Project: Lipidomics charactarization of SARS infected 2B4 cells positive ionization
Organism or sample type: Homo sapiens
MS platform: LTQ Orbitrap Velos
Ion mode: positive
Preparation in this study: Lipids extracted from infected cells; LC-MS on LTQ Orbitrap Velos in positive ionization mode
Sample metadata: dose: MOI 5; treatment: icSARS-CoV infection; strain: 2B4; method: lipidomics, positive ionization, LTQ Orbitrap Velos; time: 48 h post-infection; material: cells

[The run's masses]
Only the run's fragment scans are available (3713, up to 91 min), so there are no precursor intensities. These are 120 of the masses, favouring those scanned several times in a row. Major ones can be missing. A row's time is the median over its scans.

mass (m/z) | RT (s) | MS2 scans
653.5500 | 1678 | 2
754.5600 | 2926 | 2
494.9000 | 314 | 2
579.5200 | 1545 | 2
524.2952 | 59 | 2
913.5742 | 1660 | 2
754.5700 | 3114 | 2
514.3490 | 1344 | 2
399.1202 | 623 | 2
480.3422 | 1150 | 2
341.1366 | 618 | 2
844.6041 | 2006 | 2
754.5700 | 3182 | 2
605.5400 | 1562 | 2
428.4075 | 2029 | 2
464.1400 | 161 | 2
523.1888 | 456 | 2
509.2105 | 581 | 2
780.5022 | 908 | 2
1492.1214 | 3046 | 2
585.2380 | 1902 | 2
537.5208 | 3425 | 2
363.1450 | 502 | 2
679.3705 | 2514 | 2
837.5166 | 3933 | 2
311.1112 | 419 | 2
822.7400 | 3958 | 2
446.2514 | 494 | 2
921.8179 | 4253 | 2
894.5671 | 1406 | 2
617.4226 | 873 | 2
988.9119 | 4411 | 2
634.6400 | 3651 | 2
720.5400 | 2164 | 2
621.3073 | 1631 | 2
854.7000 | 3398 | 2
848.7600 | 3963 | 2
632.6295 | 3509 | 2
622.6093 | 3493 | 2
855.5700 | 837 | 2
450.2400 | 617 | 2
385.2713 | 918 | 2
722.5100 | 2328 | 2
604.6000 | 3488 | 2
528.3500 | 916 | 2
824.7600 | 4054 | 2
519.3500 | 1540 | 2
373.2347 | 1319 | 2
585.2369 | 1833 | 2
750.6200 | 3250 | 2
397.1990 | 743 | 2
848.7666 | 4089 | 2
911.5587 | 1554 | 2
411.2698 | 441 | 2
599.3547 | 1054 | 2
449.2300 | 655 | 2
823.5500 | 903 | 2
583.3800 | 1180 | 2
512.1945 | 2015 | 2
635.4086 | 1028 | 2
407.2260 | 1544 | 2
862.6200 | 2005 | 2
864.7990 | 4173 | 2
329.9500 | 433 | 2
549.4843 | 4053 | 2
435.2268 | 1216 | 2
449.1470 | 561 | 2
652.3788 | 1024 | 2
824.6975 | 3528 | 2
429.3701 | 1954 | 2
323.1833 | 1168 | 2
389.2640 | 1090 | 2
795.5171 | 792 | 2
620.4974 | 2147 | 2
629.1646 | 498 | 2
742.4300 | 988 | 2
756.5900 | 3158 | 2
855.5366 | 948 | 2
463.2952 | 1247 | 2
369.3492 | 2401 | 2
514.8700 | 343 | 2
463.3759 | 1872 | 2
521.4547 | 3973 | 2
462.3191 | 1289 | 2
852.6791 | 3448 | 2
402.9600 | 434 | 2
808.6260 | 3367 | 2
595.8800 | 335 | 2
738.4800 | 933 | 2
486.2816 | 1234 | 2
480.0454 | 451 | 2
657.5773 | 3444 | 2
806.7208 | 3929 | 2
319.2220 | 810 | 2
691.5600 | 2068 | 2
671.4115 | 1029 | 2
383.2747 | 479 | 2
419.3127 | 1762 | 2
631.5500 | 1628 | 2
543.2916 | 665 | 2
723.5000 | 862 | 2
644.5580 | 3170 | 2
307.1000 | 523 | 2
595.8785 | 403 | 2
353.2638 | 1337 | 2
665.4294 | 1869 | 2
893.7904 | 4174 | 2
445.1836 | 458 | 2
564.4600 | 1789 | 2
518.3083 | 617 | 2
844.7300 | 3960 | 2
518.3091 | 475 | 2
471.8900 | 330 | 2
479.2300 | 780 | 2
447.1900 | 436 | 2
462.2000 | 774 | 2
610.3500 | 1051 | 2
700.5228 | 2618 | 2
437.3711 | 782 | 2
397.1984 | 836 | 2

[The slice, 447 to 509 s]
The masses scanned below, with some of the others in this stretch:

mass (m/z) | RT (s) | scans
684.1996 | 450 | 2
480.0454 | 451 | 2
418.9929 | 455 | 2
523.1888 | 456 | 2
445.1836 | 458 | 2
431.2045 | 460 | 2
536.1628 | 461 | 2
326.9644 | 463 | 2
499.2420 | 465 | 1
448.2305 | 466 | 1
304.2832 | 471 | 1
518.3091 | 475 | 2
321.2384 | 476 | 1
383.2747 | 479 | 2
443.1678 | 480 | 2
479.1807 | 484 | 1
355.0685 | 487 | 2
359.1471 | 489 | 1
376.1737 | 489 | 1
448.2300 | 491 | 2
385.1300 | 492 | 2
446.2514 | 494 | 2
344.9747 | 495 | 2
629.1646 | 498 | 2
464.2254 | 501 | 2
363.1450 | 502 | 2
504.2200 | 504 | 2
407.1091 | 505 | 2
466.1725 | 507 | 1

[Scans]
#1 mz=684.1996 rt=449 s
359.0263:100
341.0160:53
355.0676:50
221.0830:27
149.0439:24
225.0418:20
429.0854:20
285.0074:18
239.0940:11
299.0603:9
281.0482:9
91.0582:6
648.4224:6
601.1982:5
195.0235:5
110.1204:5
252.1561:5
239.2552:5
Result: Likely siloxane background ion.

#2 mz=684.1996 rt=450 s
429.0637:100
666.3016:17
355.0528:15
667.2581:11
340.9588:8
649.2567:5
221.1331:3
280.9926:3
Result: Likely siloxane background ion. A better scan would help confirm this.

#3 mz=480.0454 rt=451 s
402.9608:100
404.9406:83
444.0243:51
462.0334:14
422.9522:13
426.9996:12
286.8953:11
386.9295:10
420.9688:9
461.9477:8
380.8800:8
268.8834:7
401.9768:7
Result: Likely inorganic or metal-containing ion.

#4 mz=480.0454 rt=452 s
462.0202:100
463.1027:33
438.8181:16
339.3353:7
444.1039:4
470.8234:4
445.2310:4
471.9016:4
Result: Likely inorganic or metal-containing ion. A better scan would help confirm this.

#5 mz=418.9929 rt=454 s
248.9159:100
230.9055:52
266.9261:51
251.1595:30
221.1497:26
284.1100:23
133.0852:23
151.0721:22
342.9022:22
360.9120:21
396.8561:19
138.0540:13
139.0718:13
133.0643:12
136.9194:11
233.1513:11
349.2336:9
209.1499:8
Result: Likely inorganic or metal-containing ion.

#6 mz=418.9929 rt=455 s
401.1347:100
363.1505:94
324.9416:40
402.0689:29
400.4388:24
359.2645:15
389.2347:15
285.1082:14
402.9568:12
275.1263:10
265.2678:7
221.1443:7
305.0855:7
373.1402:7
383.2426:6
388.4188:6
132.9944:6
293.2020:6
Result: Likely inorganic or metal-containing ion. A better scan would help confirm this.

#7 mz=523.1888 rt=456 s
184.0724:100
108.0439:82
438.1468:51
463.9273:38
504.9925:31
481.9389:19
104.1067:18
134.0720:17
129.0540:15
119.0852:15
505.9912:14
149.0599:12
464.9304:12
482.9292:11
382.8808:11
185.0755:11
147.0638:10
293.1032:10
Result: Low-mass fragments fit 129.0540 C6H9O3+, 119.0852 C9H11+, 108.0439 C6H6NO+, 104.1067 C5H14NO+. Possible markers: 104.1067 (choline).

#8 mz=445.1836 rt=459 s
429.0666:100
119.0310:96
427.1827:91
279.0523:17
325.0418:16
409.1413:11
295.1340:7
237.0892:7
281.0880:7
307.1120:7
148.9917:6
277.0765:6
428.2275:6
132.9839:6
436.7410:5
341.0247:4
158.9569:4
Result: The ion is C24H29O8+. A better scan would help confirm this. Some main peaks are unassigned, so the spectrum may be mixed.

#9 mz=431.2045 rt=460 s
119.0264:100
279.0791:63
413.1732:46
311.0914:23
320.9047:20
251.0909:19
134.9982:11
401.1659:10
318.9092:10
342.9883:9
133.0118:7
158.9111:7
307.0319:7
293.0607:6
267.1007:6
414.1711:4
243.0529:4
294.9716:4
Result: The ion is C24H31O7+. A better scan would help confirm this. Some main peaks are unassigned, so the spectrum may be mixed.

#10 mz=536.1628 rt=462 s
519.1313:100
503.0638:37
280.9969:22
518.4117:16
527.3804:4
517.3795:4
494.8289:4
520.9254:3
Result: Likely siloxane background ion. A better scan would help confirm this.

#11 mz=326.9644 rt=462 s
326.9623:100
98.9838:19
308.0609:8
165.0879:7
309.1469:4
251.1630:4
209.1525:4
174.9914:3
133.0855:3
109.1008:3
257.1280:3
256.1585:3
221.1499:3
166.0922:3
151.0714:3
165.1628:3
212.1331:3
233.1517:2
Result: Low-mass fragments fit 109.1008 C8H13+.

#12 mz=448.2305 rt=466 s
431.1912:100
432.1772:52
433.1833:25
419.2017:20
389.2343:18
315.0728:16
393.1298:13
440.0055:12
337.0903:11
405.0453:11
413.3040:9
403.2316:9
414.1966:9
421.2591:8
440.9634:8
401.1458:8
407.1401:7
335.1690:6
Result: Tentative composition C24H34NO7+. This ion alone may not settle the call. Some main peaks are unassigned, so the spectrum may be mixed.

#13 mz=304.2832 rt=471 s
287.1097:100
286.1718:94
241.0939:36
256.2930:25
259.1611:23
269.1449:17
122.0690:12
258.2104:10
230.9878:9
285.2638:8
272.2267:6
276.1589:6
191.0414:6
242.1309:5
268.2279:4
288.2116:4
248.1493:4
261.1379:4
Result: The ion is C17H38NO3+. A better scan would help confirm this. Some main peaks are unassigned, so the spectrum may be mixed.

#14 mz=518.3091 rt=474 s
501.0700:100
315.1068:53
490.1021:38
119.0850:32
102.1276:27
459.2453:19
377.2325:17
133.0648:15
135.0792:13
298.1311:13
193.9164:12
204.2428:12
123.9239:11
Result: Low-mass fragments fit 119.0850 C9H11+, 102.1276 C6H16N+.

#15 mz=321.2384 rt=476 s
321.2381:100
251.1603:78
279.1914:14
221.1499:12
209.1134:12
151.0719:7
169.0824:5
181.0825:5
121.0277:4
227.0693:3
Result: Losses from the precursor: C3H6 to 279.1914. Candidate ion formulas, none certain: C18H34NaO3+, score 0.13.

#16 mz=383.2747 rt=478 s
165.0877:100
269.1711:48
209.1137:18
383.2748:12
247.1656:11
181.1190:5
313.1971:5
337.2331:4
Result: Candidate ion formulas, none certain: C20H40NaO5+, score 0.10.

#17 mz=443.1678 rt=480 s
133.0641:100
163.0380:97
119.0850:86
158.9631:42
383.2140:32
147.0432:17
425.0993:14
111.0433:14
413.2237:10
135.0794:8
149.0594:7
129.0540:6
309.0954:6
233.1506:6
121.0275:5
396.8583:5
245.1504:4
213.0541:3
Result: Low-mass fragments fit 129.0540 C6H9O3+, 119.0850 C9H11+, 111.0433 C6H7O2+.

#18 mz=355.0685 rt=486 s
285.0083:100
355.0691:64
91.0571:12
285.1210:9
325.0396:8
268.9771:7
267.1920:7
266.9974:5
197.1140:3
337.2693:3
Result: Likely siloxane background ion.

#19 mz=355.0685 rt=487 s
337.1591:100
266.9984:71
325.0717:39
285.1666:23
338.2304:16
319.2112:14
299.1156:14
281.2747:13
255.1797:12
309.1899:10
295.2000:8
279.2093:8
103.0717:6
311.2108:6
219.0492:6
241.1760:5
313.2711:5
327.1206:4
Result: Likely siloxane background ion. A better scan would help confirm this.

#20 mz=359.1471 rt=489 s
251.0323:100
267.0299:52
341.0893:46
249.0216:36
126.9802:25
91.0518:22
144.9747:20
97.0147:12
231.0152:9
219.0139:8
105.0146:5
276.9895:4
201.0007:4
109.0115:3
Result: Tentative composition C20H23O6+. A better scan would help confirm this. Some main peaks are unassigned, so the spectrum may be mixed.

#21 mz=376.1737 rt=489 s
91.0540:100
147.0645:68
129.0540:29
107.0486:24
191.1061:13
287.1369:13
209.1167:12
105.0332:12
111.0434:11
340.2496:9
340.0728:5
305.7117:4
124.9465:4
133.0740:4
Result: C20H26NO6+; most likely C20H22O6 as [M+NH4]+. No structure assigned.
Candidates for C20H22O6 [M+NH4]+, with the chance of each:
- OCC(O)C1OC(c2ccccc2)OC2COC(c3ccccc3)OC21, p=0.13
- OC1COC(c2ccccc2)OC1C(O)C1COC(c2ccccc2)O1, p=0.08
- OCC1OC(c2ccccc2)OC2C(CO)OC(c3ccccc3)OC12, p=0.08
- OC(C1COC(c2ccccc2)O1)C(O)C1COC(c2ccccc2)O1, p=0.07
- OC1COC(c2ccccc2)OC(C2COC(c3ccccc3)O2)C1O, p=0.05
- something else, p=0.59
Fragment ions:
- 209.1167 C12H17O3+
- 191.1061 C12H15O2+
- 147.0645 C6H11O4+
- 129.0540 C6H9O3+
- 111.0434 C6H7O2+
- 107.0486 C7H7O+
- 105.0332 C7H5O+
- 91.0540 C7H7+

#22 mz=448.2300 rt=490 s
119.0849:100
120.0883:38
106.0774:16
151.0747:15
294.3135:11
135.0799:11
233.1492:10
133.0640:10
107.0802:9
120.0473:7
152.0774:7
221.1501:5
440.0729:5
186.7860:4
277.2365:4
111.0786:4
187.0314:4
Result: Low-mass fragments fit 135.0799 C9H11O+, 119.0849 C9H11+.

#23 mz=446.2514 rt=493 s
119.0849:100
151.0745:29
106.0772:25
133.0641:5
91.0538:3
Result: Candidate ion formulas, none certain: C25H36NO6+, score 0.87. Assuming C25H36NO6+: fragment formulas: 151.0745 C9H11O2+, 133.0641 C9H9O+, 119.0849 C9H11+.

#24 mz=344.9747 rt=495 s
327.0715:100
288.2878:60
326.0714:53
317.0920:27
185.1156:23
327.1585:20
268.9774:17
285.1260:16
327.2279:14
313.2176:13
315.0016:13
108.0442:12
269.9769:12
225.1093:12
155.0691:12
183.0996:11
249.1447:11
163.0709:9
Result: Low-mass fragments fit 108.0442 C6H6NO+.

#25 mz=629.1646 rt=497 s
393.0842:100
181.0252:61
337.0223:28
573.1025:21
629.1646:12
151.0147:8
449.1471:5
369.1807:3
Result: Losses from the precursor: C4H8 to 573.1025. Candidate ion formulas, none certain: C20H38O20P+, score 0.63; C25H34NaO17+, score 0.35. If right, neutral C20H37O20P, [M+H]+. Assuming C20H38O20P+: fragments: 573.1025 C16H30O20P+, 449.1471 C15H29O15+, 393.0842 C11H21O15+, 181.0252 C5H10O5P+, 151.0147 C4H8O4P+.

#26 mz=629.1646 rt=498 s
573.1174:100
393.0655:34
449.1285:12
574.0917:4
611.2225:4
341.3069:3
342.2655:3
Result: No annotation.

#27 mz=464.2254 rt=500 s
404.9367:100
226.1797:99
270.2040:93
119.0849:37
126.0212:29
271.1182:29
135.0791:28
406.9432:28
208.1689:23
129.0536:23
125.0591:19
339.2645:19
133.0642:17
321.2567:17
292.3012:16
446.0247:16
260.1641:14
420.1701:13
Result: Tentative composition C24H34NO8+. A better scan would help confirm this.
Fragment ions:
- 271.1182 C16H17NO3+•
- 270.2040 C15H28NO3+
- 260.1641 C16H22NO2+
- 226.1797 C13H24NO2+
- 208.1689 C13H22NO+
- 135.0791 C9H11O+
- 133.0642 C9H9O+
- 129.0536 C6H9O3+
- 125.0591 C7H9O2+
- 119.0849 C9H11+

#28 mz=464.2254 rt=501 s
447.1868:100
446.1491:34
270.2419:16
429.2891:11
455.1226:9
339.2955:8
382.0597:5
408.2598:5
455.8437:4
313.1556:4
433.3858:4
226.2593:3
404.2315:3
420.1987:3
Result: Tentative composition C24H34NO8+.

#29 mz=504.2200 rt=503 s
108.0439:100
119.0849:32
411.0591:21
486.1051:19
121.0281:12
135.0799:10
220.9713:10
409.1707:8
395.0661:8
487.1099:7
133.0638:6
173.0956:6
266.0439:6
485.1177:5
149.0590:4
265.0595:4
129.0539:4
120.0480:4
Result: Low-mass fragments fit 135.0799 C9H11O+, 119.0849 C9H11+, 108.0439 C6H6NO+.

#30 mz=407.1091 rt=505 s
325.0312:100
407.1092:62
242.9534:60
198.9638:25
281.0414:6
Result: Candidate ion formulas, none certain: C17H20N4O6P+, score 0.18; C15H23N2O9S+, score 0.15.

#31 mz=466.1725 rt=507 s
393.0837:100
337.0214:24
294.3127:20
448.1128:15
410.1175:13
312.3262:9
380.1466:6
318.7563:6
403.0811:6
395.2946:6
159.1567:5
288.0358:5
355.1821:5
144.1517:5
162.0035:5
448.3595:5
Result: Not annotated.

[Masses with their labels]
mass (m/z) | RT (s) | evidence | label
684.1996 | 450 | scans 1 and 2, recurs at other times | probably a siloxane background ion (perhaps background, or a peak's tail)
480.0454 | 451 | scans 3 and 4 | probably an inorganic or metal-containing ion
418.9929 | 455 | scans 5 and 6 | probably an inorganic or metal-containing ion
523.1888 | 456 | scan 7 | not assigned
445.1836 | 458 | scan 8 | probably C24H29O8+ (the spectrum may be mixed)
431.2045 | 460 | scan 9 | probably C24H31O7+ (the spectrum may be mixed)
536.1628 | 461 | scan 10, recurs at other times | probably a siloxane background ion (perhaps background, or a peak's tail)
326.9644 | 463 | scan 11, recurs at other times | not assigned (perhaps background, or a peak's tail)
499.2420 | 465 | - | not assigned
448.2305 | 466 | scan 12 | tentatively C24H34NO7+ (the spectrum may be mixed)
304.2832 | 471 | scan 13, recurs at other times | probably C17H38NO3+ (the spectrum may be mixed) (perhaps background, or a peak's tail)
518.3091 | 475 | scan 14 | not assigned
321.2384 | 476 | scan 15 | not assigned
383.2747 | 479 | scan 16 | not assigned
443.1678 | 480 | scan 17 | not assigned
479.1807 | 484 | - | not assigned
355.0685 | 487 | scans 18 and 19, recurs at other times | probably a siloxane background ion (perhaps background, or a peak's tail)
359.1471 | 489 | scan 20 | tentatively C20H23O6+ (the spectrum may be mixed)
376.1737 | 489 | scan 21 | probably C20H22O6 [M+NH4]+
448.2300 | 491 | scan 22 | not assigned
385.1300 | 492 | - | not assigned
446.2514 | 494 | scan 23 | not assigned
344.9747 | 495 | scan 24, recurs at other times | not assigned (perhaps background, or a peak's tail)
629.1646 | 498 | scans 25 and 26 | not assigned
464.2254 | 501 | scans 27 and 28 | tentatively C24H34NO8+
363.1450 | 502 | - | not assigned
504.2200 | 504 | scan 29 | not assigned
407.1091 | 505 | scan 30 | not assigned
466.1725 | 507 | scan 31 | not assigned